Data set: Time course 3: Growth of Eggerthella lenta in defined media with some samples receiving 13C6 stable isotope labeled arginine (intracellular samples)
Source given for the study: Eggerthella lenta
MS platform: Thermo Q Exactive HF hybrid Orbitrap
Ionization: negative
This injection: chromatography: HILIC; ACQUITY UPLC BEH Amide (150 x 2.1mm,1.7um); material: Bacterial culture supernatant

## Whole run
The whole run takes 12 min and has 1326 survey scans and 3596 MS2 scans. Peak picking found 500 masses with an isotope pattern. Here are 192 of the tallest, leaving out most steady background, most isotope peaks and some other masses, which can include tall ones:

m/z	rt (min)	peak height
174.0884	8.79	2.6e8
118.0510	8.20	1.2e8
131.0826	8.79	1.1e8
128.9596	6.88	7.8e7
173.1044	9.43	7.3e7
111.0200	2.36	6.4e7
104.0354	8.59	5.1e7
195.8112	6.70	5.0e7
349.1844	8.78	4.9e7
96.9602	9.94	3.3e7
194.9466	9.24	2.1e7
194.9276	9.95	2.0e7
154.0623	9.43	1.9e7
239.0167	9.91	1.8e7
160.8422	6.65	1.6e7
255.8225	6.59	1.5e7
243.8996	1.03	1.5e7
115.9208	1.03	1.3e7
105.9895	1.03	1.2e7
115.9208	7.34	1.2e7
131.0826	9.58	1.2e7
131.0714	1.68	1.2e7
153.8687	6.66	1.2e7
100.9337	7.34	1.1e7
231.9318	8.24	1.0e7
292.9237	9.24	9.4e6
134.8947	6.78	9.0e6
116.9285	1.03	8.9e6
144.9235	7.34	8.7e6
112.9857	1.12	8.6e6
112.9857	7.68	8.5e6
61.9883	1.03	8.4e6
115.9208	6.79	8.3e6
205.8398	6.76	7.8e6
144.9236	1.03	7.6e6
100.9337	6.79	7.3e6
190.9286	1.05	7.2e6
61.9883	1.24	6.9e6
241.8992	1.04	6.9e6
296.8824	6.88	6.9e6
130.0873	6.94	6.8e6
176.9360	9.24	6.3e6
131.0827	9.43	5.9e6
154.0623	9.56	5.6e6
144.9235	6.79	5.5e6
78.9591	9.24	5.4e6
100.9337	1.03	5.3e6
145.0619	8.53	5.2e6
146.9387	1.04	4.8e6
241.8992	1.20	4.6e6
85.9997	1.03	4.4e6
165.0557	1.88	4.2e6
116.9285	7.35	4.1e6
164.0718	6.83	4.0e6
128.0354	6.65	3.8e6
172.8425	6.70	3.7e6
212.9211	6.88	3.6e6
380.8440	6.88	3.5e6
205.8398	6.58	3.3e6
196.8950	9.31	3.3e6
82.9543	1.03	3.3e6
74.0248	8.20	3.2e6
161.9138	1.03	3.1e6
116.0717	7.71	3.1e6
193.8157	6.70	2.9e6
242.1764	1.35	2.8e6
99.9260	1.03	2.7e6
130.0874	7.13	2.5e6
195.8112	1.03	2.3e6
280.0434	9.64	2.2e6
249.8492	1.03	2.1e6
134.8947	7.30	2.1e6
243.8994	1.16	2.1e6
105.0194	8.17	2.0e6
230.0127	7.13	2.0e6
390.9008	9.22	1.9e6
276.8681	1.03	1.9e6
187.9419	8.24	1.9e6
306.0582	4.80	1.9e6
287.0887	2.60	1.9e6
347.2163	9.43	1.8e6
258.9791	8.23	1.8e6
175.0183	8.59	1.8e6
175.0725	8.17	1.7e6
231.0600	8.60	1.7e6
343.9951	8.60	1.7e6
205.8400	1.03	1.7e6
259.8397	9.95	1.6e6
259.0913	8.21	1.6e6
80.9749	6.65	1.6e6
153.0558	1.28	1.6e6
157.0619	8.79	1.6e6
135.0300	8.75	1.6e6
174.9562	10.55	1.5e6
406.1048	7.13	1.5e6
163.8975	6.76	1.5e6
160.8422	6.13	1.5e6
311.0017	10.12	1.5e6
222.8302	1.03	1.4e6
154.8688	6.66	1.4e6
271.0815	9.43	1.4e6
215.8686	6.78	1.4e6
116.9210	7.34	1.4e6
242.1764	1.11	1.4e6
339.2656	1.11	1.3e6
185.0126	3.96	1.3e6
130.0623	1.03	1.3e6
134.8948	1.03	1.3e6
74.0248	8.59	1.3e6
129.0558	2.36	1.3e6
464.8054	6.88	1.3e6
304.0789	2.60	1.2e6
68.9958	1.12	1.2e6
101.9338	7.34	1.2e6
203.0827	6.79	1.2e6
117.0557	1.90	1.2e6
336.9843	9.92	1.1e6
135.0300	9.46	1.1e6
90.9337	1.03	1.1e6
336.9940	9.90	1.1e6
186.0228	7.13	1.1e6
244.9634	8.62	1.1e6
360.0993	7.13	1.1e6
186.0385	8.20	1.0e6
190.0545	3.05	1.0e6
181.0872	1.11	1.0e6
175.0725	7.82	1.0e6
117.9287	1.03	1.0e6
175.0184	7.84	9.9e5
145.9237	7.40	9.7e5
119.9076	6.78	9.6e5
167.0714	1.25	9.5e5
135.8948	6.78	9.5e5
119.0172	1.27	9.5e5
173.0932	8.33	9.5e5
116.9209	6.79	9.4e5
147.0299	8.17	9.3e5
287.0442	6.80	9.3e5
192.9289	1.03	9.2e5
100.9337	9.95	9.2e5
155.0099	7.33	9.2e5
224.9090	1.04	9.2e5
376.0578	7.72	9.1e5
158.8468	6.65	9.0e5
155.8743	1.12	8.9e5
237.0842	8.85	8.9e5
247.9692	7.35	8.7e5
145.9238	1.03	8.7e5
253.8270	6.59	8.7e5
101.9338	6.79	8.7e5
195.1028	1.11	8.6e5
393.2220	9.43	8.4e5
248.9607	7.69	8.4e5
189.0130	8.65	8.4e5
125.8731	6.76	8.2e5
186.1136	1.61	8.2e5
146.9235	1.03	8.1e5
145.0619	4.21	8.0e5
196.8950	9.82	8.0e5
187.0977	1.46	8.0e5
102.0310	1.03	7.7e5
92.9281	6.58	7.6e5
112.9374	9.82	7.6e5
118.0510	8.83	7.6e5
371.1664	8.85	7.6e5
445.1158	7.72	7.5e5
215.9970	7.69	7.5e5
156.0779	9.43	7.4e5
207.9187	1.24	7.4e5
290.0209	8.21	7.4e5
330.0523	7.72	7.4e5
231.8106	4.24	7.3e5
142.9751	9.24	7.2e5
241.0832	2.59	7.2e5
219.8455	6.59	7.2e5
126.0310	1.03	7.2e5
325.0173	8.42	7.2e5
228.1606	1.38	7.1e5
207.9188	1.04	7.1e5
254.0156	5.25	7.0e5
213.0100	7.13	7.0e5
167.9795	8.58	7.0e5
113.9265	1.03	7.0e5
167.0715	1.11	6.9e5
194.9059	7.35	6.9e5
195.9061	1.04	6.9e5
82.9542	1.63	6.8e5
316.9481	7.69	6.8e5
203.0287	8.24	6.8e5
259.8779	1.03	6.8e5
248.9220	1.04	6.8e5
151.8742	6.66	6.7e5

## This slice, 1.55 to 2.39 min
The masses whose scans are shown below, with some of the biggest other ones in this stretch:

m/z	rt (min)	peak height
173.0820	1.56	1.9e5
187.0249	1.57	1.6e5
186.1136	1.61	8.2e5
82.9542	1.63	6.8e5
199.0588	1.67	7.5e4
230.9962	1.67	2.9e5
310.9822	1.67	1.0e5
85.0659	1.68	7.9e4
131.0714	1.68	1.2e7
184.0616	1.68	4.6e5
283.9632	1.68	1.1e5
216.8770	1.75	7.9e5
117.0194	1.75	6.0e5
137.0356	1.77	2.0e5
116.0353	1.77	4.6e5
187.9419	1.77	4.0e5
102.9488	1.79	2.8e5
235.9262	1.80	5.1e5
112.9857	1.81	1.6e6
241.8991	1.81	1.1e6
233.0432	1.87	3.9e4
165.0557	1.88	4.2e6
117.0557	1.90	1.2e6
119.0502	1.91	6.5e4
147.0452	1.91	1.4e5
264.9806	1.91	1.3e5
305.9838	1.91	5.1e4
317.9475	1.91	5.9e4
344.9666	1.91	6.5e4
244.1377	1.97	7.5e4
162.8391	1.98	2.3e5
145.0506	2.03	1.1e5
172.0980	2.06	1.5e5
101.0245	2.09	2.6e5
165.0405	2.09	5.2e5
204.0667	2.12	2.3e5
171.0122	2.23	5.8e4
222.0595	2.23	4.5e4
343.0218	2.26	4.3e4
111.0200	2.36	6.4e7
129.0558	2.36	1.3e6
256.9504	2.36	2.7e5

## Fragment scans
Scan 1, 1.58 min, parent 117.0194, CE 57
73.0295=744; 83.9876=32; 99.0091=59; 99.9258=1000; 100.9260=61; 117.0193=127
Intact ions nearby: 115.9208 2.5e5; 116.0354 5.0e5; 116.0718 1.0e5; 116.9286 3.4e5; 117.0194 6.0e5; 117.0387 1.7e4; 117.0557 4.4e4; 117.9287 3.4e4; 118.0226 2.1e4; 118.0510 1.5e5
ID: [M-H]- of C4H6O4, probably Succinic acid, O=C(O)CCC(=O)O.

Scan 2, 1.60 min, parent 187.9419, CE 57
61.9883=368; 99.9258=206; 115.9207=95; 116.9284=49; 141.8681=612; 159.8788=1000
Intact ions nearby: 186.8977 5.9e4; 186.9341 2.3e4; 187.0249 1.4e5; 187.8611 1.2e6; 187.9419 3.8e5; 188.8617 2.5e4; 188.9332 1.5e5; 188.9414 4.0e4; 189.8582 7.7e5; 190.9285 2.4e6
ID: Likely inorganic or metal-containing ion. The spectrum may be mixed.

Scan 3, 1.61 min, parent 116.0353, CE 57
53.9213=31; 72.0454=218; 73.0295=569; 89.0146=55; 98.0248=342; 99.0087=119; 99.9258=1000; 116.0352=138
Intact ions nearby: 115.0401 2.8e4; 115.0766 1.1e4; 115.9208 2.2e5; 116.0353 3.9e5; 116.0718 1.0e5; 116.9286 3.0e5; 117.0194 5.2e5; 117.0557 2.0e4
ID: The ion is C4H6NO3-.
Annotated peaks:
m/z 116.0352 precursor
m/z 99.0087 C4H3O3- (loss of NH3)
m/z 98.0248 C4H4NO2- (loss of H2O)
m/z 73.0295 C3H5O2- (loss of HNCO)
m/z 72.0454 C3H6NO- (loss of CO2)

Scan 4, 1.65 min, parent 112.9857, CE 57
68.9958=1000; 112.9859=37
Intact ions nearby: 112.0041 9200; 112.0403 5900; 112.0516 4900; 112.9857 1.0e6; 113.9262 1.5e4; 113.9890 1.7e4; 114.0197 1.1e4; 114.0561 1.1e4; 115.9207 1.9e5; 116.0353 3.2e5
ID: [M-H]- of C2HF3O2, probably Trifluoroacetic acid, O=C(O)C(F)(F)F. Likely class: Carboxylic acids and derivatives. A better scan would help confirm this.
Annotated peaks:
m/z 112.9859 precursor
m/z 68.9958 CF3- (loss of CO2)
Structure candidates for C2HF3O2 [M-H]-, most likely first:
Trifluoroacetic acid, O=C(O)C(F)(F)F, p=0.72
other, p=0.28

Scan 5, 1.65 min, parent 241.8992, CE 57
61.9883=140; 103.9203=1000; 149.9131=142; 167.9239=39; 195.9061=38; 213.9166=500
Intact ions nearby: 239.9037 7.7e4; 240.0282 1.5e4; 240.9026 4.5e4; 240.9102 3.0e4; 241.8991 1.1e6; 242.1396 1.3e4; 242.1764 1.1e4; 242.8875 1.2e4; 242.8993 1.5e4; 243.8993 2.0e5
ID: Likely inorganic or metal-containing ion.

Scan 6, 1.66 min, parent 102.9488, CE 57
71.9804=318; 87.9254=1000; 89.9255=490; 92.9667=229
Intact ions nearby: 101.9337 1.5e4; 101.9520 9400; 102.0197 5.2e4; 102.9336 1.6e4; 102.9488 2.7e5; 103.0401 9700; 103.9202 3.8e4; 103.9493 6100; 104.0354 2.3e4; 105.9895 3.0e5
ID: Likely inorganic or metal-containing ion.

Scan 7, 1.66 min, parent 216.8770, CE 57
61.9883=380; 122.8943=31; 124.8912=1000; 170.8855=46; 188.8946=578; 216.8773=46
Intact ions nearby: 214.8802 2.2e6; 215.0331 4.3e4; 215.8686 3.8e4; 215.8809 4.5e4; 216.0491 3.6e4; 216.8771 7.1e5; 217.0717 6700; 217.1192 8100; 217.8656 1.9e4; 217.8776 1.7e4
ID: Likely inorganic or metal-containing ion.

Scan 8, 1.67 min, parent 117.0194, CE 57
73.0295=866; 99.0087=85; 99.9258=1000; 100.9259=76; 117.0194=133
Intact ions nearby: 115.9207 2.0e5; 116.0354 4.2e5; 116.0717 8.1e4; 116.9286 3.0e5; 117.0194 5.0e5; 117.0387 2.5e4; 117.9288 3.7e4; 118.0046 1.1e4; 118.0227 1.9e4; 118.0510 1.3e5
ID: [M-H]- of C4H6O4, probably Succinic acid, O=C(O)CCC(=O)O.

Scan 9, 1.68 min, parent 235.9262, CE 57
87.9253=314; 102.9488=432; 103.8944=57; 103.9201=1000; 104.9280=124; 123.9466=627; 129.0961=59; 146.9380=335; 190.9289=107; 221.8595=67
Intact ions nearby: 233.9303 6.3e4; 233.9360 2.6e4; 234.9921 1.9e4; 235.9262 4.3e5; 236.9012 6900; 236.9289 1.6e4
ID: Likely inorganic or metal-containing ion.

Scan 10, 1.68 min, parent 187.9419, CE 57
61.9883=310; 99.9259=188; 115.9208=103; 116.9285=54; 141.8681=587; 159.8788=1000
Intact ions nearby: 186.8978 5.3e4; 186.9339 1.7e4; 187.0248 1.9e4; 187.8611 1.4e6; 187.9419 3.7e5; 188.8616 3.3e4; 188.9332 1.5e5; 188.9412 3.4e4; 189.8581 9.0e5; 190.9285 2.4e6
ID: Likely inorganic or metal-containing ion. The spectrum may be mixed.

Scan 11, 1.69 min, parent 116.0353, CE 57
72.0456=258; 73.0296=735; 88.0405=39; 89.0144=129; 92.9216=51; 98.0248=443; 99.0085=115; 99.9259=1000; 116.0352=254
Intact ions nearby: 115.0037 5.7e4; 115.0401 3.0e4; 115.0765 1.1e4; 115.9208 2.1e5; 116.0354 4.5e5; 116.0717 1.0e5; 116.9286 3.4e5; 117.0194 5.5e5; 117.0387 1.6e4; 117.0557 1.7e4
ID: The ion is C4H6NO3-.
Annotated peaks:
m/z 116.0352 precursor
m/z 99.0085 C4H3O3- (loss of NH3)
m/z 98.0248 C4H4NO2- (loss of H2O)
m/z 73.0296 C3H5O2- (loss of HNCO)
m/z 72.0456 C3H6NO- (loss of CO2)

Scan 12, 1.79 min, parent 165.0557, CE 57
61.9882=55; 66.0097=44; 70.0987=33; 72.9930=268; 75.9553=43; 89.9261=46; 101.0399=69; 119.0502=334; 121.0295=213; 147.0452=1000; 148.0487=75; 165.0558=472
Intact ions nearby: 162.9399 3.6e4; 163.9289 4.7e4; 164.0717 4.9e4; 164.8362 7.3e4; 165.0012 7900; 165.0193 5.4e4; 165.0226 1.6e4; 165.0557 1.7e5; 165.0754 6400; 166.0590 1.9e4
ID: The ion is C9H9O3-.
Annotated peaks:
m/z 165.0558 precursor
m/z 147.0452 C9H7O2- (loss of H2O)
m/z 121.0295 C7H5O2- (loss of C2H4O)
m/z 119.0502 C8H7O- (loss of CH2O2)
m/z 101.0399 C8H5- (loss of CH2O2 + H2O)
m/z 72.9930 C2HO3- (loss of C7H8)

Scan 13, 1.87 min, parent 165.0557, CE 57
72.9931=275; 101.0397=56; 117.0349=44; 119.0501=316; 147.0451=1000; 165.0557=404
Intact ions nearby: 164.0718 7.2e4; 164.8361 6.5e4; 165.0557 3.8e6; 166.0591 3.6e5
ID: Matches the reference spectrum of 3-phenyllactic acid. Formula C9H10O3, ion [M-H]-, structure O=C(O)C(O)Cc1ccccc1. Compound class: Phenylpropanoids and polyketides > Phenylpropanoic acids.
Annotated peaks:
m/z 165.0557 precursor
m/z 147.0451 C9H7O2- (loss of H2O)
m/z 119.0501 C8H7O- (loss of CH2O2)
m/z 117.0349 C8H5O- (loss of CH4O2)
m/z 101.0397 C8H5- (loss of CH2O2 + H2O)
m/z 72.9931 C2HO3- (loss of C7H8)

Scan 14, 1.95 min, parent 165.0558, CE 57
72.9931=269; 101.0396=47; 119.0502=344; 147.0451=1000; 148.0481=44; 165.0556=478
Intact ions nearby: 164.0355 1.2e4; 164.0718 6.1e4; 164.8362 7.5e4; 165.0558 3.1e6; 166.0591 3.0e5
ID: The ion is C9H9O3-.
Annotated peaks:
m/z 165.0556 precursor
m/z 147.0451 C9H7O2- (loss of H2O)
m/z 119.0502 C8H7O- (loss of CH2O2)
m/z 101.0396 C8H5- (loss of CH2O2 + H2O)
m/z 72.9931 C2HO3- (loss of C7H8)

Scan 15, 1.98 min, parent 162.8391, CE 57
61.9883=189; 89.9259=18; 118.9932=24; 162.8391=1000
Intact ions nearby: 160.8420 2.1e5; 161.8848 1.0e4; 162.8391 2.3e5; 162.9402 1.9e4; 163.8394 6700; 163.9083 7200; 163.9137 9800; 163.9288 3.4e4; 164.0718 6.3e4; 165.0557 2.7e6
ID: Likely inorganic or metal-containing ion.

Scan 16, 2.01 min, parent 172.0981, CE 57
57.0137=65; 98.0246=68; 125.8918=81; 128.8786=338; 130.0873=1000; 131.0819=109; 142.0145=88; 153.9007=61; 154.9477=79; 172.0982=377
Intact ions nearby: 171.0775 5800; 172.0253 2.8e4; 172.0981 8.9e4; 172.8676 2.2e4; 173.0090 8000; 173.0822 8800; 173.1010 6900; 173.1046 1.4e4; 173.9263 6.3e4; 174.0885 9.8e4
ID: C8H14NO3-; most likely C8H15NO3 as [M-H]-. No structure assigned. Likely class: Carboxylic acids and derivatives.
Annotated peaks:
m/z 172.0982 precursor
m/z 130.0873 C6H12NO2- (loss of C2H2O)
m/z 98.0246 C4H4NO2- (loss of C4H10O)
Structure candidates for C8H15NO3 [M-H]-, most likely first:
N-acetyl-l-leucine, CC(=O)NC(CC(C)C)C(=O)O, p=0.22
N-Acetyl-allo-isoleucine, CCC(C)C(NC(C)=O)C(=O)O, p=0.07
N-acetyl-d-norleucine, CCCCC(NC(C)=O)C(=O)O, p=0.03
other, p=0.68

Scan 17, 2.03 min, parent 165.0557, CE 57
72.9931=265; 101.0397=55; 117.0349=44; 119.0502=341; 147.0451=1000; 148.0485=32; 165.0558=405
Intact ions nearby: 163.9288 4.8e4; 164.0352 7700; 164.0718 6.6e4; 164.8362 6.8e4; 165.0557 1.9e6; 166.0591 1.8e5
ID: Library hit: 3-phenyllactic acid; C9H10O3; [M-H]-; O=C(O)C(O)Cc1ccccc1. Compound class: Phenylpropanoic acids.
Annotated peaks:
m/z 165.0558 precursor
m/z 147.0451 C9H7O2- (loss of H2O)
m/z 119.0502 C8H7O- (loss of CH2O2)
m/z 117.0349 C8H5O- (loss of CH4O2)
m/z 101.0397 C8H5- (loss of CH2O2 + H2O)
m/z 72.9931 C2HO3- (loss of C7H8)

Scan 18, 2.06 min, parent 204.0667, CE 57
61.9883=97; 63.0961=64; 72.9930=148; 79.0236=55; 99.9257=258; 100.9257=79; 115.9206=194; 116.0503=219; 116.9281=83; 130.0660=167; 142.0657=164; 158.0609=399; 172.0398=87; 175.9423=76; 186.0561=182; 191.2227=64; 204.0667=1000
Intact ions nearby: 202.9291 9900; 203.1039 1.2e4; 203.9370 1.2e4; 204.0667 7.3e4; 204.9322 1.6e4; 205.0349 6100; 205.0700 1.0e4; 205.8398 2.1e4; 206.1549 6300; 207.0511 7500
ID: The ion is C11H10NO3-. Likely class: Indoles and derivatives.
Annotated peaks:
m/z 204.0667 precursor
m/z 186.0561 C11H8NO2- (loss of H2O)
m/z 172.0398 C10H6NO2- (loss of CH4O)
m/z 158.0609 C10H8NO- (loss of CH2O2)
m/z 142.0657 C10H8N- (loss of CH2O3)
m/z 130.0660 C9H8N- (loss of C2H2O3)
m/z 116.0503 C8H6N- (loss of C3H4O3)
m/z 72.9930 C2HO3-

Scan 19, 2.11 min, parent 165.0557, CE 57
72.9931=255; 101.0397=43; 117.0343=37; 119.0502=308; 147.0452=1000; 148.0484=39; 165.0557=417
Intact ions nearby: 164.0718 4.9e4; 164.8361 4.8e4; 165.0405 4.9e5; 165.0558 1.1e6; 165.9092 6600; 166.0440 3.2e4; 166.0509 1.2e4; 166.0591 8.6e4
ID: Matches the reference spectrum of 3-phenyllactic acid. Formula C9H10O3, ion [M-H]-, structure O=C(O)C(O)Cc1ccccc1.
Annotated peaks:
m/z 165.0557 precursor
m/z 147.0452 C9H7O2- (loss of H2O)
m/z 119.0502 C8H7O- (loss of CH2O2)
m/z 72.9931 C2HO3- (loss of C7H8)

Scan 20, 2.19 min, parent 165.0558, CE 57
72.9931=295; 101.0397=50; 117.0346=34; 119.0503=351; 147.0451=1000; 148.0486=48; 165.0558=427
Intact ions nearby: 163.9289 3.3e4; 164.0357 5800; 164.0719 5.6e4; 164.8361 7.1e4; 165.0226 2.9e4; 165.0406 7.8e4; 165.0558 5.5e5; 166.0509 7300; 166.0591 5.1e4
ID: The ion is C9H9O3-.
Annotated peaks:
m/z 165.0558 precursor
m/z 147.0451 C9H7O2- (loss of H2O)
m/z 119.0503 C8H7O- (loss of CH2O2)
m/z 101.0397 C8H5- (loss of CH2O2 + H2O)
m/z 72.9931 C2HO3- (loss of C7H8)

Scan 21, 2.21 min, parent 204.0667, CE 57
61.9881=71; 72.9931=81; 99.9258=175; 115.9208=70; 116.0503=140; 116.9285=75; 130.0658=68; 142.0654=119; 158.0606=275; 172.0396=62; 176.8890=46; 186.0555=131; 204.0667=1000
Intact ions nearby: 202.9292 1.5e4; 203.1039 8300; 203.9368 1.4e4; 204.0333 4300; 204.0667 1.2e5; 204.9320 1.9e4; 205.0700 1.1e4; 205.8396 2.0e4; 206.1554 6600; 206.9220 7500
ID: The ion is C11H10NO3-. Likely class: Indoles and derivatives.
Annotated peaks:
m/z 204.0667 precursor
m/z 186.0555 C11H8NO2- (loss of H2O)
m/z 172.0396 C10H6NO2- (loss of CH4O)
m/z 158.0606 C10H8NO- (loss of CH2O2)
m/z 142.0654 C10H8N- (loss of CH2O3)
m/z 130.0658 C9H8N- (loss of C2H2O3)
m/z 116.0503 C8H6N- (loss of C3H4O3)
m/z 72.9931 C2HO3-

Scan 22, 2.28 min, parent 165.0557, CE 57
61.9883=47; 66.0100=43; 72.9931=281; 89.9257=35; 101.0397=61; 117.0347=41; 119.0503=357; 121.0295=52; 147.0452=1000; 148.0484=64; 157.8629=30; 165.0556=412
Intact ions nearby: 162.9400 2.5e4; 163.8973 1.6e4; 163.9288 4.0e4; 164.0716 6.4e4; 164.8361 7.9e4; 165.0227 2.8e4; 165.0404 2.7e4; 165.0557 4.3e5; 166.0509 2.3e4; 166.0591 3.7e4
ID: The ion is C9H9O3-.
Annotated peaks:
m/z 165.0556 precursor
m/z 147.0452 C9H7O2- (loss of H2O)
m/z 121.0295 C7H5O2- (loss of C2H4O)
m/z 119.0503 C8H7O- (loss of CH2O2)
m/z 117.0347 C8H5O- (loss of CH4O2)
m/z 101.0397 C8H5- (loss of CH2O2 + H2O)
m/z 72.9931 C2HO3- (loss of C7H8)

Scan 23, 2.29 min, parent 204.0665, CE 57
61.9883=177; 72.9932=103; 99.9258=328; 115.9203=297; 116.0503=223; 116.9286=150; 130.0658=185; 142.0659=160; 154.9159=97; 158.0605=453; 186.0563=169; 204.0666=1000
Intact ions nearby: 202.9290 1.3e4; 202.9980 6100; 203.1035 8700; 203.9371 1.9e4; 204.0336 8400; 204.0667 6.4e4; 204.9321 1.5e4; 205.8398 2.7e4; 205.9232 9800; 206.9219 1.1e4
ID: The ion is C11H10NO3-. Likely class: Indoles and derivatives.
Annotated peaks:
m/z 204.0666 precursor
m/z 186.0563 C11H8NO2- (loss of H2O)
m/z 158.0605 C10H8NO- (loss of CH2O2)
m/z 142.0659 C10H8N- (loss of CH2O3)
m/z 130.0658 C9H8N- (loss of C2H2O3)
m/z 116.0503 C8H6N- (loss of C3H4O3)
m/z 72.9932 C2HO3-

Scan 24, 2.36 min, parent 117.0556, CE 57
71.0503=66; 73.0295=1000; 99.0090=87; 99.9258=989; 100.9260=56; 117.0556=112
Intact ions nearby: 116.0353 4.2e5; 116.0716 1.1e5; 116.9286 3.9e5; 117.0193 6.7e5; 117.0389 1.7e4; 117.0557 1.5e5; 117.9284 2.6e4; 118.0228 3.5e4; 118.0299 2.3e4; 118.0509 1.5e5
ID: Tentative composition C5H9O3-. This spectrum alone may not be enough to confirm it. The spectrum may be mixed.
Annotated peaks:
m/z 117.0556 precursor
m/z 73.0295 C3H5O2- (loss of C2H4O)
m/z 71.0503 C4H7O- (loss of CH2O2)

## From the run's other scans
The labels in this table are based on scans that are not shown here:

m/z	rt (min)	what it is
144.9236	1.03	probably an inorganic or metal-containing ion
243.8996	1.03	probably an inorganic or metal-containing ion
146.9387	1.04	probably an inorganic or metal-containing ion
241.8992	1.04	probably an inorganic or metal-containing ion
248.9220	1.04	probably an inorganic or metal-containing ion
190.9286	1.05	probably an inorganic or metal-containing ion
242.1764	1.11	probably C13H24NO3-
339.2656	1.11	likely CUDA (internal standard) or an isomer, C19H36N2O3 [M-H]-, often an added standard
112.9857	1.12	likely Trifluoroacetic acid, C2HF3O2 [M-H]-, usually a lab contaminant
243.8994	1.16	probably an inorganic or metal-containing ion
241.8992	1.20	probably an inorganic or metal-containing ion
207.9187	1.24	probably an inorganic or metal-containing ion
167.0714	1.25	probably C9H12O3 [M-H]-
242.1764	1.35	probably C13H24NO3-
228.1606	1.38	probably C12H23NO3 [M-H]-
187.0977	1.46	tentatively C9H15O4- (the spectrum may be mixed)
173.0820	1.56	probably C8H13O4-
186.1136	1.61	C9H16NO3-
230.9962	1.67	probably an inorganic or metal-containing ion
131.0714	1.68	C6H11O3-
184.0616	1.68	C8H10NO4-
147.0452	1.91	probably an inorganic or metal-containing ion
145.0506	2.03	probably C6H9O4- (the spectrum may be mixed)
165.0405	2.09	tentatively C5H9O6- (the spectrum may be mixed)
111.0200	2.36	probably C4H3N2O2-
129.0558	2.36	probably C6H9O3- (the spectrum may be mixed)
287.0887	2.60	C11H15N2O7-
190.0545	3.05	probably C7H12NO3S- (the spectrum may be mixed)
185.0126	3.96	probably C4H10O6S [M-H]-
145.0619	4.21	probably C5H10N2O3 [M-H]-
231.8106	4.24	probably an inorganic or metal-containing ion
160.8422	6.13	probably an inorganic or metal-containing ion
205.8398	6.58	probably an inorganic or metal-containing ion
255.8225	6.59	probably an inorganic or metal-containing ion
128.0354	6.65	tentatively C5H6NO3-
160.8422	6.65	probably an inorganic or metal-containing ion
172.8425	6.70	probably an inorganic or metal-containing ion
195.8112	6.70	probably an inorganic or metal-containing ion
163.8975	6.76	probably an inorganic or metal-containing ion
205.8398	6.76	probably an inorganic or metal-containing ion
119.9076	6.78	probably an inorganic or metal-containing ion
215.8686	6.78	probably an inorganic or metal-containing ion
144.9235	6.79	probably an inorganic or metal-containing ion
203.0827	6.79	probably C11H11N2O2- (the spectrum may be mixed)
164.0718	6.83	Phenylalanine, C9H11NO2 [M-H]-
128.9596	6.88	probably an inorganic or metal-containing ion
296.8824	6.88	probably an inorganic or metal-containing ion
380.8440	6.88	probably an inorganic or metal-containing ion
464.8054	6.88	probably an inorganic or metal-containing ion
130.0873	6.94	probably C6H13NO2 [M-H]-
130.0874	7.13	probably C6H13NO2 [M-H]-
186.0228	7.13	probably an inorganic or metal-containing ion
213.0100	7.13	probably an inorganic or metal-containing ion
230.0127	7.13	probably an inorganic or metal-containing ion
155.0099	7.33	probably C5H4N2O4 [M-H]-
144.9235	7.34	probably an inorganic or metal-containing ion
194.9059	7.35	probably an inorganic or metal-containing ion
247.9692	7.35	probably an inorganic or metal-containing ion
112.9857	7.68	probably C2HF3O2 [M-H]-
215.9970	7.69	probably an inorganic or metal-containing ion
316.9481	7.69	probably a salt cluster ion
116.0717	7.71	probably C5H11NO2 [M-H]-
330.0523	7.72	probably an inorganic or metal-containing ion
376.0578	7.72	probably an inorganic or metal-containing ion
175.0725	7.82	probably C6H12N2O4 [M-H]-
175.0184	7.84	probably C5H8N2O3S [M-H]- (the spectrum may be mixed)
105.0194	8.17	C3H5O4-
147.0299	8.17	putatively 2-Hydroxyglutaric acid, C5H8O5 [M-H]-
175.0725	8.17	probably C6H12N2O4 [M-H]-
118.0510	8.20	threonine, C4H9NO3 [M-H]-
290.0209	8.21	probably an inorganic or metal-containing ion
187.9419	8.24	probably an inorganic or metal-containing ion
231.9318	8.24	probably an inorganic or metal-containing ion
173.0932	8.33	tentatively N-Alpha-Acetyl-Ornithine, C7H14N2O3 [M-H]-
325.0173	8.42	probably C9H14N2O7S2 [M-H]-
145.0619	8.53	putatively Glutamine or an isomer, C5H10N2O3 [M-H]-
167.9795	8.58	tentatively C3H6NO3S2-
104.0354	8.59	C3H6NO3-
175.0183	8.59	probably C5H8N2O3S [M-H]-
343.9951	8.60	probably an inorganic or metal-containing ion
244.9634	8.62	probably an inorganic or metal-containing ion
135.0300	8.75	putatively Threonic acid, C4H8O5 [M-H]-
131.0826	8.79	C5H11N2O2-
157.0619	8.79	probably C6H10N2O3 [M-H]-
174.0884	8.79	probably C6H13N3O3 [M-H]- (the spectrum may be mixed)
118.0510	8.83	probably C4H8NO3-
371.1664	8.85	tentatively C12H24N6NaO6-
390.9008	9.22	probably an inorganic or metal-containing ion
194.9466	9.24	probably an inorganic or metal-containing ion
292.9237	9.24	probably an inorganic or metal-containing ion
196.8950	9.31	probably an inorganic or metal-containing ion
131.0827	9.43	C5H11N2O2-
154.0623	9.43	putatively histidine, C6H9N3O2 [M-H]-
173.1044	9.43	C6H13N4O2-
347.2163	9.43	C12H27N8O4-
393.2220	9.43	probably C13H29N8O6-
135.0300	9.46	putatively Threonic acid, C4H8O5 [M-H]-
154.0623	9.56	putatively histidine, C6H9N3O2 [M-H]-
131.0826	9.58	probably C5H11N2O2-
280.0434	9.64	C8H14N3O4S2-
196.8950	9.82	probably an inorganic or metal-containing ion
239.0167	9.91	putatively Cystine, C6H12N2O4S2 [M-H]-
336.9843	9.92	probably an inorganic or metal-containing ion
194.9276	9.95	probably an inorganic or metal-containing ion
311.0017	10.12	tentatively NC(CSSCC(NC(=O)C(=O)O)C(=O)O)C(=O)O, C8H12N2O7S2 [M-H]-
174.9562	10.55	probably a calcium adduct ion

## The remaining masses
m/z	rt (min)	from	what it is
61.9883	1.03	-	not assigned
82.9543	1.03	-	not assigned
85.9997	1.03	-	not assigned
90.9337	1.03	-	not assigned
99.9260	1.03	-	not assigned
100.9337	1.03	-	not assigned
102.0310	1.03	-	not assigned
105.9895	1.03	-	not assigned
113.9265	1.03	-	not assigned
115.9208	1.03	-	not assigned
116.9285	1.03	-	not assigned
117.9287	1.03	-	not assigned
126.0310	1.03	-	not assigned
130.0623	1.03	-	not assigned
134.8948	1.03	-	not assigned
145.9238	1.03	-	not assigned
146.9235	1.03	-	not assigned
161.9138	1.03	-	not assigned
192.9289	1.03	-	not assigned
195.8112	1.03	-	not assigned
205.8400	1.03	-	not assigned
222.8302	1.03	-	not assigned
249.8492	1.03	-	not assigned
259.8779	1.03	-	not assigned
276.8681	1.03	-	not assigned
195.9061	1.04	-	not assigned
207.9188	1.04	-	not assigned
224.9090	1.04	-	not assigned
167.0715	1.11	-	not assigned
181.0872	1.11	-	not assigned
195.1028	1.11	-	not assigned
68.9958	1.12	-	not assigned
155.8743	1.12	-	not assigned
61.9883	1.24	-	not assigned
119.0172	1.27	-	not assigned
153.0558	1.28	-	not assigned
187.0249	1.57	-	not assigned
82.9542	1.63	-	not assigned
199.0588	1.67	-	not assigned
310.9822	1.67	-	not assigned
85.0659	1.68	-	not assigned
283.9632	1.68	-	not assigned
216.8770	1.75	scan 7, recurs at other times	probably an inorganic or metal-containing ion (perhaps background, or a peak's tail)
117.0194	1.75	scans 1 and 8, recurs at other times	likely Succinic acid, C4H6O4 [M-H]- (perhaps background, or a peak's tail)
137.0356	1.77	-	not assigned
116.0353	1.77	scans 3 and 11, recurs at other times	C4H6NO3- (perhaps background, or a peak's tail)
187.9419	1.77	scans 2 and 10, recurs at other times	probably an inorganic or metal-containing ion (perhaps background, or a peak's tail)
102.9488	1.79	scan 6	probably an inorganic or metal-containing ion
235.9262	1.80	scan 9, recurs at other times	probably an inorganic or metal-containing ion (perhaps background, or a peak's tail)
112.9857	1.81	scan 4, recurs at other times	likely Trifluoroacetic acid, C2HF3O2 [M-H]-, usually a lab contaminant (perhaps background, or a peak's tail)
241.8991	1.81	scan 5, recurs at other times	probably an inorganic or metal-containing ion (perhaps background, or a peak's tail)
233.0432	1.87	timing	probably [M-H+HCOONa]- of the molecule that gives 165.0557 (putatively 3-phenyllactic acid)
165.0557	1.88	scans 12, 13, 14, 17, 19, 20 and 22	putatively 3-phenyllactic acid, C9H10O3 [M-H]-
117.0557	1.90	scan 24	tentatively C5H9O3- (the spectrum may be mixed)
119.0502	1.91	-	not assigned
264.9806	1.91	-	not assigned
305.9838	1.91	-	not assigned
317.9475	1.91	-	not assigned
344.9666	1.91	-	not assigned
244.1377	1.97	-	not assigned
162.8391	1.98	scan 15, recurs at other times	probably an inorganic or metal-containing ion (perhaps background, or a peak's tail)
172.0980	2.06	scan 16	probably C8H15NO3 [M-H]-
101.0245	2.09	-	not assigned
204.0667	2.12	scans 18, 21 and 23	C11H10NO3-
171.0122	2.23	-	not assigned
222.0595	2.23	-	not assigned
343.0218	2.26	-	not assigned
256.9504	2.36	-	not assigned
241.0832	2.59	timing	probably [M-H]- of the molecule that gives 287.0887 (C10H14N2O5)
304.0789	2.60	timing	probably [M+NO3]- of the molecule that gives 287.0887 (C10H14N2O5)
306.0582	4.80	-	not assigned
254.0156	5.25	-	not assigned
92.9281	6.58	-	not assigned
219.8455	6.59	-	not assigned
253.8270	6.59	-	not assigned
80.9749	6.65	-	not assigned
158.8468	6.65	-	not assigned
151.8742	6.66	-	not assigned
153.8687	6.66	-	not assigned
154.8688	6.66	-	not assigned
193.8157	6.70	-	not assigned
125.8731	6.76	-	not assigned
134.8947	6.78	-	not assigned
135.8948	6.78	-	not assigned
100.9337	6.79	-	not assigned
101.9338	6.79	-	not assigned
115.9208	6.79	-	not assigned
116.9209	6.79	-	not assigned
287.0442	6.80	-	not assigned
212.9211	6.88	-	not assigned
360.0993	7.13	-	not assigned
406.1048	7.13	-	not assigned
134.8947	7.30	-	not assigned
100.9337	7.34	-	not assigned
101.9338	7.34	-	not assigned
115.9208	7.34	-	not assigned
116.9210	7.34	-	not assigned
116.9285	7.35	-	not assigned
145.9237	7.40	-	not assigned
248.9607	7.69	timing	probably [2M+Na-2H]- of the molecule that gives 112.9857 (C2HF3O2)
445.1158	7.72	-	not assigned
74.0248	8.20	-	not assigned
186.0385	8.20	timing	probably [M-H+HCOONa]- of the molecule that gives 118.0510 (threonine)
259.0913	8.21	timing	probably [2M+Na-2H]- of the molecule that gives 118.0510 (threonine)
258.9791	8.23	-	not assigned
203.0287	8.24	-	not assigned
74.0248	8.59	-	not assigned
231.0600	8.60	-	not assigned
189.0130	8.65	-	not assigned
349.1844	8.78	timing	probably [2M-H]- of the molecule that gives 174.0884 (C6H13N3O3)
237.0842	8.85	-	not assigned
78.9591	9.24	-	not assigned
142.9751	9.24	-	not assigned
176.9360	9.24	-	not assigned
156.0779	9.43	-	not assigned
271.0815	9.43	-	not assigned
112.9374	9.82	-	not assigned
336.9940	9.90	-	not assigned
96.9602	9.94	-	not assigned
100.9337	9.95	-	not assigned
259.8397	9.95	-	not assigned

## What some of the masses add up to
- At 1.88 min, 2 masses probably come from one molecule, putatively 3-phenyllactic acid (C9H10O3): 165.0557 [M-H]- and 233.0432 [M-H+HCOONa]-.
- At 2.60 min, 3 masses probably come from one molecule, C10H14N2O5: 287.0887 [M+HCOO]-, 241.0832 [M-H]- and 304.0789 [M+NO3]-.
- At 7.68 min, 2 masses probably come from one molecule, C2HF3O2: 112.9857 [M-H]- and 248.9607 [2M+Na-2H]-.
- At 8.20 min, 3 masses probably come from one molecule, threonine (C4H9NO3): 118.0510 [M-H]-, 186.0385 [M-H+HCOONa]- and 259.0913 [2M+Na-2H]-.
- At 8.79 min, 2 masses probably come from one molecule, C6H13N3O3: 174.0884 [M-H]- and 349.1844 [2M-H]-.